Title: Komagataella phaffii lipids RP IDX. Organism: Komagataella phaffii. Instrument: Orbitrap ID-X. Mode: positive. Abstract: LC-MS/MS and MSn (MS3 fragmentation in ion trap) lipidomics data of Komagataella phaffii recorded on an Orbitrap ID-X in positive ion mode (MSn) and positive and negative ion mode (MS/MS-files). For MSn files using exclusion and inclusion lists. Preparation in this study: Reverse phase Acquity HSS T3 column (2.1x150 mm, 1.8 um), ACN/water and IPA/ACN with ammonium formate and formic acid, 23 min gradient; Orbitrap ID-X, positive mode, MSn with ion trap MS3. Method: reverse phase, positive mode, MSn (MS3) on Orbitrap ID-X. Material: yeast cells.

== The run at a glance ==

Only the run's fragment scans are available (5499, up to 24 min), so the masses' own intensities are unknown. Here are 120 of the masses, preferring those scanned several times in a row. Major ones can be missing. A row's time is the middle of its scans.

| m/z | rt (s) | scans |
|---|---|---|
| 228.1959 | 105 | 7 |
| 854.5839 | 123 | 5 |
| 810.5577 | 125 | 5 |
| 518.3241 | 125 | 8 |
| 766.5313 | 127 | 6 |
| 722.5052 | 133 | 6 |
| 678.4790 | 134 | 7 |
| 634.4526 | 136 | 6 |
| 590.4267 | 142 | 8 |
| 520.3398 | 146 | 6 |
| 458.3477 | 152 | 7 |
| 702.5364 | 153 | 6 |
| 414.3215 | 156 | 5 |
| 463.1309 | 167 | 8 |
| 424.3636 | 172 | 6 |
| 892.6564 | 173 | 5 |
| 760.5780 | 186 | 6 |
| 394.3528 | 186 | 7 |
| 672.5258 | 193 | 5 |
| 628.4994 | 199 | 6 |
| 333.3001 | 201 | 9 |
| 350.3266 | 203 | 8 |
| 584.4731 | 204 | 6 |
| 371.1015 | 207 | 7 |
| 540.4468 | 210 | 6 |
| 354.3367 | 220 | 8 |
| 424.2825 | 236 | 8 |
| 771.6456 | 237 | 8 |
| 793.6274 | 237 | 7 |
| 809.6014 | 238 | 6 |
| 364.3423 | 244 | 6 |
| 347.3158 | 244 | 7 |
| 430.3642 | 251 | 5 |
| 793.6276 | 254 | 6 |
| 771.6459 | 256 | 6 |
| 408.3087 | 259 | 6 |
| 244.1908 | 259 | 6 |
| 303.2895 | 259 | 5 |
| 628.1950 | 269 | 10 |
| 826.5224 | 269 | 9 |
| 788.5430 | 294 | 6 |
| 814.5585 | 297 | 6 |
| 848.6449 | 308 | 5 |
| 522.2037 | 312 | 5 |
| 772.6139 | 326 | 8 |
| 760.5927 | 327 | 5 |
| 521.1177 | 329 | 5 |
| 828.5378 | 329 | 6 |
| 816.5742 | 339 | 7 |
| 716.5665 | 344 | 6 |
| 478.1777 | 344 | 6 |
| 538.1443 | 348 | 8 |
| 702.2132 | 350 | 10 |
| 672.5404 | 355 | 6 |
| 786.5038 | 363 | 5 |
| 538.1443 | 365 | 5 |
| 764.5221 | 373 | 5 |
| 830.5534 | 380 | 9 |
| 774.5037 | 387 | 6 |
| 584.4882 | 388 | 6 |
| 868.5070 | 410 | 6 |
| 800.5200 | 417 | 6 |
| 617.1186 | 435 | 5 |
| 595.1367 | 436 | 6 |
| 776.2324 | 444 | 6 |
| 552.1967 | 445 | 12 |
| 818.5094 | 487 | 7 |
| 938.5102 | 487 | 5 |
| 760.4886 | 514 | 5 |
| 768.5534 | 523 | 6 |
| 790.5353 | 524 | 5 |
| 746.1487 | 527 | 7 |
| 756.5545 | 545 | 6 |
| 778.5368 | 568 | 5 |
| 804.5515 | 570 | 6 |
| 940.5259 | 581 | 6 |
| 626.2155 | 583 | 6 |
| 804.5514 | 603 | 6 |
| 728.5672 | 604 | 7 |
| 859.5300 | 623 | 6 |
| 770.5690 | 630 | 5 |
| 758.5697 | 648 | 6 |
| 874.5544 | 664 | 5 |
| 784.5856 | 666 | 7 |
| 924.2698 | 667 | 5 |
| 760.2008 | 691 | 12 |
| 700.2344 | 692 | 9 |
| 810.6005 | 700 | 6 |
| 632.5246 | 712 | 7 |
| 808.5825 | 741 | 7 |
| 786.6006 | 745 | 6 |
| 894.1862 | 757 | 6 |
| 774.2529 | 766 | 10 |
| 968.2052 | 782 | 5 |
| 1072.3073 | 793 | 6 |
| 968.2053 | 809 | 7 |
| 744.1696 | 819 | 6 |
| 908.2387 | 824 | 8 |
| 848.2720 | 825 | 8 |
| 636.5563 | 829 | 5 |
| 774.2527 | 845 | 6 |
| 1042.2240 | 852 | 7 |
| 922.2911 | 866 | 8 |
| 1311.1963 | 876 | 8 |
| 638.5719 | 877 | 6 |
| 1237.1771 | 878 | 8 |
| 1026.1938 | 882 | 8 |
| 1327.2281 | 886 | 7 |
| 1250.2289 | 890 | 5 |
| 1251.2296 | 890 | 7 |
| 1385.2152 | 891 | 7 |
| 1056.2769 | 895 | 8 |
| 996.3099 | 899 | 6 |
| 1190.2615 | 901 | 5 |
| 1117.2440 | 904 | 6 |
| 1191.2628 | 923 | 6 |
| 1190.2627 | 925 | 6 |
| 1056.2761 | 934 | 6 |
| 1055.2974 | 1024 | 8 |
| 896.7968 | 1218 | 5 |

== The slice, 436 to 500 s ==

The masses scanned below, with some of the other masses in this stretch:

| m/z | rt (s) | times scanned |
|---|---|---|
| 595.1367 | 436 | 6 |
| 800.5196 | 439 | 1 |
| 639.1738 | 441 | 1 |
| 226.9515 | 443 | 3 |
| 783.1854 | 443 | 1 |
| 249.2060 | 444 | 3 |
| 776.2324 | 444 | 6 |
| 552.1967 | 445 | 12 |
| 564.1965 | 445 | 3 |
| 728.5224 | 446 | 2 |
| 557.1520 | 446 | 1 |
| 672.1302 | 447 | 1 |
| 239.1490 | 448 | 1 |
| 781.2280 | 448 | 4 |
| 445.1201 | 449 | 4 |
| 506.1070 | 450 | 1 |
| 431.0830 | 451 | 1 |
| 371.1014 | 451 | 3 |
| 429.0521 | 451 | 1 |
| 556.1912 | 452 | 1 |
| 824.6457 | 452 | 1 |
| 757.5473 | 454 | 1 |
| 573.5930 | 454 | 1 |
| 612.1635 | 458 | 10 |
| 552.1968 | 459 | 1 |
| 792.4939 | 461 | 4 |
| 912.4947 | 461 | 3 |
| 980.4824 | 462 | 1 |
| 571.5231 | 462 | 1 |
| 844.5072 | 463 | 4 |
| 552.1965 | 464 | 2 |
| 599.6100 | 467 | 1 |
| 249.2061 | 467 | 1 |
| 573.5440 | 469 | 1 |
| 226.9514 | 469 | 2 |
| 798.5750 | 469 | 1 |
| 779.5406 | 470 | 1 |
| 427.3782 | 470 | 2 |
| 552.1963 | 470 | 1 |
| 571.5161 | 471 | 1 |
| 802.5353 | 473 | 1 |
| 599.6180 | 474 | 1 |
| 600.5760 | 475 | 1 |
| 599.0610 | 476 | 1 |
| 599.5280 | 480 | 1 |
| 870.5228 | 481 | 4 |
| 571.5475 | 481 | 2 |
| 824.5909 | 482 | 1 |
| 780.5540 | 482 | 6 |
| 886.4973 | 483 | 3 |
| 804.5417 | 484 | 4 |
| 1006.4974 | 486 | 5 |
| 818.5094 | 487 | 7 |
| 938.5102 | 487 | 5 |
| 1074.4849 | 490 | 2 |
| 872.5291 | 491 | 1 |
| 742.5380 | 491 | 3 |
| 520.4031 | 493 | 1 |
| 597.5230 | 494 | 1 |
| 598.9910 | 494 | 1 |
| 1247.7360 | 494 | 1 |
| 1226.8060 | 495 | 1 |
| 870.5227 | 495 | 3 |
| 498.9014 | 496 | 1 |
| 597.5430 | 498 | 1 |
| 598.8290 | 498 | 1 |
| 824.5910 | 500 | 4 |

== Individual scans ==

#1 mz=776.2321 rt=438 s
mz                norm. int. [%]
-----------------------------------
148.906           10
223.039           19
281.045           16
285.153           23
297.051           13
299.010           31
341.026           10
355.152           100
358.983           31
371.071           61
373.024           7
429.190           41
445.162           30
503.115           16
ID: Likely siloxane background ion. A better scan would help confirm this. (p = 0.93)

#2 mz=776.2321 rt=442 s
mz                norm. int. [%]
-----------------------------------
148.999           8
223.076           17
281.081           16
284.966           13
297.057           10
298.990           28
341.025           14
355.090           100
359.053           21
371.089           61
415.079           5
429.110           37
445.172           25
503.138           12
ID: Likely siloxane background ion. A better scan would help confirm this. (p = 0.93)

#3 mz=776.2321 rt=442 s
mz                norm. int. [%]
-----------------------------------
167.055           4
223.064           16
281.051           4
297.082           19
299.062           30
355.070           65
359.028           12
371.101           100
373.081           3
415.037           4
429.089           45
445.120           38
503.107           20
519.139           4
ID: Likely siloxane background ion. (p = 0.95)

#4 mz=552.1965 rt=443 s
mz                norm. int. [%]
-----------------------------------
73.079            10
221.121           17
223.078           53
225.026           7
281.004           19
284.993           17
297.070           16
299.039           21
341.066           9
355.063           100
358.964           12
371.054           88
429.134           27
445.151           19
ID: Likely siloxane background ion. A better scan would help confirm this. (p = 0.93)

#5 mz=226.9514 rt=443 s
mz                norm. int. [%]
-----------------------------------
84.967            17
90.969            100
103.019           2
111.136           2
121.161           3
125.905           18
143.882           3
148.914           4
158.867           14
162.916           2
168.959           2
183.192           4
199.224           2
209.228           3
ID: Likely salt cluster ion. (p = 0.65)

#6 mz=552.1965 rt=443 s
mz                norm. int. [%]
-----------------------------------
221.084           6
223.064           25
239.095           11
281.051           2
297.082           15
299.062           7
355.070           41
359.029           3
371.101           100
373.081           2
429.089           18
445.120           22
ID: Likely siloxane background ion. A better scan would help confirm this. (p = 0.93)

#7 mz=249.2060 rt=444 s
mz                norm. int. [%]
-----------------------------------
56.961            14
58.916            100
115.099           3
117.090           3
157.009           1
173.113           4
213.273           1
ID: The ion is C13H29O4+. A better scan would help confirm this. Some main peaks are unassigned, so the spectrum may be mixed.

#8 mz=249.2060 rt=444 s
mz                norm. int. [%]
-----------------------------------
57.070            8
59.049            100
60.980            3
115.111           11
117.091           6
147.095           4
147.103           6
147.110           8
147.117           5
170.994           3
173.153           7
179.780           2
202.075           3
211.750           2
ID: C13H29O4+; most likely C13H28O4 as [M+H]+. No structure assigned. (p = 0.97).
Peak formulas, by exact mass:
- 57.070 = C4H9+ loss of C9H20O4
- 59.049 = C3H7O+ loss of C10H22O3
- 115.111 = C7H15O+ loss of C6H14O3
- 117.091 = C6H13O2+ loss of C7H16O2
- 147.117 = C11H15+
- 173.153 = C10H21O2+ loss of C3H8O2
Possible structures for C13H28O4 [M+H]+ (probability):
- Tri(propylene glycol) butyl ether, CCCCOCC(C)OCC(C)OCC(C)O 0.11
- 2-[2-(2-butoxypropoxy)propoxy]propan-1-ol, CCCCOC(C)COC(C)COC(C)CO 0.04
- 3-[3-(3-butoxypropoxy)propoxy]propan-1-ol, CCCCOCCCOCCCOCCCO 0.03
- other 0.82

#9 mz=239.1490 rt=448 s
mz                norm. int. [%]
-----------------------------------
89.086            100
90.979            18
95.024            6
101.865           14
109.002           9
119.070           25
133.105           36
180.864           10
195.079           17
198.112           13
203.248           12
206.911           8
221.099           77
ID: Small ions: 119.070 C5H11O3+, 95.024 C4H3N2O+.

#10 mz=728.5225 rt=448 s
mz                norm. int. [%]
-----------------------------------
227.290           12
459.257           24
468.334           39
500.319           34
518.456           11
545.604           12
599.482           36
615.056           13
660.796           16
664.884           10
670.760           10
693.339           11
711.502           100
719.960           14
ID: Best ion formula, uncertain: C40H75NO8P+. A better scan would help confirm this.

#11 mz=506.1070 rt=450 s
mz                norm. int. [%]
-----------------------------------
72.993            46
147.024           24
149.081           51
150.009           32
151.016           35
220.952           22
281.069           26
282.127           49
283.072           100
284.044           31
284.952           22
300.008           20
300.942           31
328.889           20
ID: Small ions: 149.081 C6H13O4+.

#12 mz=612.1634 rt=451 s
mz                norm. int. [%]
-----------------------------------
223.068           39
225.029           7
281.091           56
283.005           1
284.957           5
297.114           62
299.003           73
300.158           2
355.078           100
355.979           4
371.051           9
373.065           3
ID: Likely siloxane background ion. A better scan would help confirm this. (p = 0.93)

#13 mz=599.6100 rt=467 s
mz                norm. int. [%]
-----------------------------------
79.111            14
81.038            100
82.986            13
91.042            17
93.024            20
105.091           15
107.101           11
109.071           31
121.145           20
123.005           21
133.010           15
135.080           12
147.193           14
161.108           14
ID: Small ions: 135.080 C9H11O+, 105.091 C5H13O2+.

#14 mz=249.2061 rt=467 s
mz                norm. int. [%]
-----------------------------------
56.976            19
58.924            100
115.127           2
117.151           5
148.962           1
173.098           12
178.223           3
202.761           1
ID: The ion is C13H29O4+. A better scan would help confirm this. Some main peaks are unassigned, so the spectrum may be mixed.

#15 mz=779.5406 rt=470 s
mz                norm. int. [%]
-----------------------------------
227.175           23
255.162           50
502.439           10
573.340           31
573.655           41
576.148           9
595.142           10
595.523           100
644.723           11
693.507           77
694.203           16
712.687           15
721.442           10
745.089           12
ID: Best ion formula, uncertain: C44H77NO8P+. What was isolated is the M+1 isotope of that ion.

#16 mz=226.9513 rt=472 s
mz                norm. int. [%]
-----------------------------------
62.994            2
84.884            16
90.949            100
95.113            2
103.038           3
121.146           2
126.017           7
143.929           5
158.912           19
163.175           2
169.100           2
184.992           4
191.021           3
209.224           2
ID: Likely salt cluster ion. A better scan would help confirm this. (p = 0.95)

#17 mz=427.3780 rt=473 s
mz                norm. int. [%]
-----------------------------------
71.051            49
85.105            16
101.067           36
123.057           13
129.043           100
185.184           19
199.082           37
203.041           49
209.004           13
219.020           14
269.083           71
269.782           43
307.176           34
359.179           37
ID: The ion is C26H51O4+. A better scan would help confirm this. Some main peaks are unassigned, so the spectrum may be mixed.

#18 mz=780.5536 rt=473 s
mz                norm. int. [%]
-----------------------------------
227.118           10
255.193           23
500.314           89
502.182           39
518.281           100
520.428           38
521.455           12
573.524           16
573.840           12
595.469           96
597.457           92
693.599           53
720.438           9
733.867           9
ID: Best ion formula, uncertain: C44H79NO8P+.

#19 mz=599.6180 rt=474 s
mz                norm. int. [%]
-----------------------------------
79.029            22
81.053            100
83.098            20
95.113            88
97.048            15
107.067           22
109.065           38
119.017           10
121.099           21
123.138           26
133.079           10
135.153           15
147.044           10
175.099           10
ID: Small ions: 109.065 C7H9O+, 79.029 C4H3N2+.

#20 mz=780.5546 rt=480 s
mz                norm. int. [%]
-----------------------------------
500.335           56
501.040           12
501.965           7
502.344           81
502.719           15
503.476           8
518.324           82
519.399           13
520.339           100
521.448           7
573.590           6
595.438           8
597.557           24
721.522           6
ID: Best ion formula, uncertain: C44H79NO8P+. A better scan would help confirm this. (p = 0.79).
Peak formulas, by exact mass:
- 502.344 = C30H49NO3P+
- 518.324 = C26H49NO7P+
- 520.339 = C26H51NO7P+

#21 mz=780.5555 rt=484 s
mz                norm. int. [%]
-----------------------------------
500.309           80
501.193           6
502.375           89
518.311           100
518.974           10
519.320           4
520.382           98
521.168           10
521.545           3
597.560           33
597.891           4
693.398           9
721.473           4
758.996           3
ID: Best ion formula, uncertain: C44H79NO8P+. A better scan would help confirm this.

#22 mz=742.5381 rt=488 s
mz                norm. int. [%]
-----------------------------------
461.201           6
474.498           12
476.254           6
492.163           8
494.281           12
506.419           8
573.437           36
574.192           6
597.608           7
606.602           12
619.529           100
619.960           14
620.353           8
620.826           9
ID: Best ion formula, uncertain: C41H77NO8P+. (p = 0.64).
Peak formulas, by exact mass:
- 506.419 = C31H56NO4+
- 573.437 = C35H59NO5+•
- 619.529 = C39H71O5+ loss of C2H6NO3P

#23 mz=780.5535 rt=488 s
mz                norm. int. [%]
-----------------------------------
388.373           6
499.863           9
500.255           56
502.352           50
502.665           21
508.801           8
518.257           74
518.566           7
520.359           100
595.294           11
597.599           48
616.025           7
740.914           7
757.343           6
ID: Best ion formula, uncertain: C44H79NO8P+.

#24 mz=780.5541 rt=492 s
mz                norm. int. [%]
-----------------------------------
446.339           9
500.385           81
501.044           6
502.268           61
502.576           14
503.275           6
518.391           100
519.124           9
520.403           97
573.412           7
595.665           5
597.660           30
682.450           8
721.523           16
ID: Best ion formula, uncertain: C44H79NO8P+. (p = 0.58).
Peak formulas, by exact mass:
- 446.339 = C24H49NO4P+
- 500.385 = C28H55NO4P+
- 502.268 = C25H43O8P+•
- 503.275 = C25H44O8P+
- 520.403 = C32H57O3P+•

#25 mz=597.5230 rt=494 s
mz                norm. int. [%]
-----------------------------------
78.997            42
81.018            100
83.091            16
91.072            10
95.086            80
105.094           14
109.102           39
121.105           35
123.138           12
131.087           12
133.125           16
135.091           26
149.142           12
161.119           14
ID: Small ions: 135.091 C8H11N2+.

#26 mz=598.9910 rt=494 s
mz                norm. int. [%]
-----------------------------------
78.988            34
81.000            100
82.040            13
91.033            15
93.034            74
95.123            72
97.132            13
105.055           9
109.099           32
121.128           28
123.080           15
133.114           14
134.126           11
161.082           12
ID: Small ions: 161.082 C8H9N4+, 123.080 C8H11O+, 82.040 C3H4N3+.

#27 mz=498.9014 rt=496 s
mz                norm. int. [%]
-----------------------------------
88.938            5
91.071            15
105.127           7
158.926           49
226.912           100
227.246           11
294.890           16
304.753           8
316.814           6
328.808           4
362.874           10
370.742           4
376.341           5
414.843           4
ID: Likely salt cluster ion. (p = 0.65)

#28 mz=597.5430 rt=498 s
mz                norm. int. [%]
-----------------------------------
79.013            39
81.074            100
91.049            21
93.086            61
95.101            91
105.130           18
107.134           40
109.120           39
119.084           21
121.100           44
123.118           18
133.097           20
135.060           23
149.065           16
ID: Small ions: 133.097 C5H13N2O2+.

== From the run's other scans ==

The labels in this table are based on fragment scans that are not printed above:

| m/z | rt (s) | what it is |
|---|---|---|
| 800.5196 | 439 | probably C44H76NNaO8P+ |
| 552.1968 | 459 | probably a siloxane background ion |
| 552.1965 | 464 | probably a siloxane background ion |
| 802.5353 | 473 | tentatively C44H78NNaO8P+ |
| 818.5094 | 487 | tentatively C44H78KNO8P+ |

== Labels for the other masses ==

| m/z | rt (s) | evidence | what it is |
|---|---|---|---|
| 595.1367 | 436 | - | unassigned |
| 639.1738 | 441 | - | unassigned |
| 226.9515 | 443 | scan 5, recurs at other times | probably a salt cluster ion (perhaps background, or a peak's tail) |
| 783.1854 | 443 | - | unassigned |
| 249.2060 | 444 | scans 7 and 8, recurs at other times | probably C13H28O4 [M+H]+ (perhaps background, or a peak's tail) |
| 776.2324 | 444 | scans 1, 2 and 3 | probably a siloxane background ion |
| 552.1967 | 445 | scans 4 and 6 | probably a siloxane background ion |
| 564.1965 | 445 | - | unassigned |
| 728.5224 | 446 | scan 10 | tentatively C40H75NO8P+ |
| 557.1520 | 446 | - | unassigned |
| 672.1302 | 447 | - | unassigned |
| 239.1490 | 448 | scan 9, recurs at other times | unassigned (perhaps background, or a peak's tail) |
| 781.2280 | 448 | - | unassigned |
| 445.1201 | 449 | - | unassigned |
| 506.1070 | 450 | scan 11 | unassigned |
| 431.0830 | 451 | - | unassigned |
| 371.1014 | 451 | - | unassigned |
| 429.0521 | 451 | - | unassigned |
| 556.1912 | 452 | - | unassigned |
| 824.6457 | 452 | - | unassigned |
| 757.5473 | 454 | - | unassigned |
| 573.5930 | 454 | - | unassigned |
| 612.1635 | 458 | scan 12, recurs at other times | probably a siloxane background ion (perhaps background, or a peak's tail) |
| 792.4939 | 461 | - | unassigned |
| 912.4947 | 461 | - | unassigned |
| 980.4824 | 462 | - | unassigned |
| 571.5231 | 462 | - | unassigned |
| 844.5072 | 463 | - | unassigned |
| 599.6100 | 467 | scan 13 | unassigned |
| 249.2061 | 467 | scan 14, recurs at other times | probably C13H29O4+ (the spectrum may be mixed) (perhaps background, or a peak's tail) |
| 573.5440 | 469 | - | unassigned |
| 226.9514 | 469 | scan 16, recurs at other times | probably a salt cluster ion (perhaps background, or a peak's tail) |
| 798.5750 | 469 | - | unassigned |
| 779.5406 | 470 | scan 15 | perhaps an isotope peak of C44H77NO8P+ |
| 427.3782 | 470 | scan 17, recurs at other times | probably C26H51O4+ (the spectrum may be mixed) (perhaps background, or a peak's tail) |
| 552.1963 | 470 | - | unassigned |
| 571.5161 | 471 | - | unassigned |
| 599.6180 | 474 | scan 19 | unassigned |
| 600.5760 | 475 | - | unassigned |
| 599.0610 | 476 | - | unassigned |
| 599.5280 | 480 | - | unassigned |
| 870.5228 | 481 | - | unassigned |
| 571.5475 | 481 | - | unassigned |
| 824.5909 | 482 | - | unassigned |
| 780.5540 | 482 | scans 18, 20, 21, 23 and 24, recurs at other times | tentatively C44H79NO8P+ (perhaps background, or a peak's tail) |
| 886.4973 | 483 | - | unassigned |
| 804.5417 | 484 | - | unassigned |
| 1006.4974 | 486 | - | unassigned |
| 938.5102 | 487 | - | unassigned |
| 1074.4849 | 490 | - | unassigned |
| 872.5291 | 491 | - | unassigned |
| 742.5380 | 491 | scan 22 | tentatively C41H77NO8P+ |
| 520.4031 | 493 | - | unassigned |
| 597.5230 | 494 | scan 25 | unassigned |
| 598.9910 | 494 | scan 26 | unassigned |
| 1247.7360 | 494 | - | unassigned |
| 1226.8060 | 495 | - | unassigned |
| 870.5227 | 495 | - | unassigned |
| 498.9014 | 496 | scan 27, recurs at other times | probably a salt cluster ion (perhaps background, or a peak's tail) |
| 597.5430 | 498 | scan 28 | unassigned |
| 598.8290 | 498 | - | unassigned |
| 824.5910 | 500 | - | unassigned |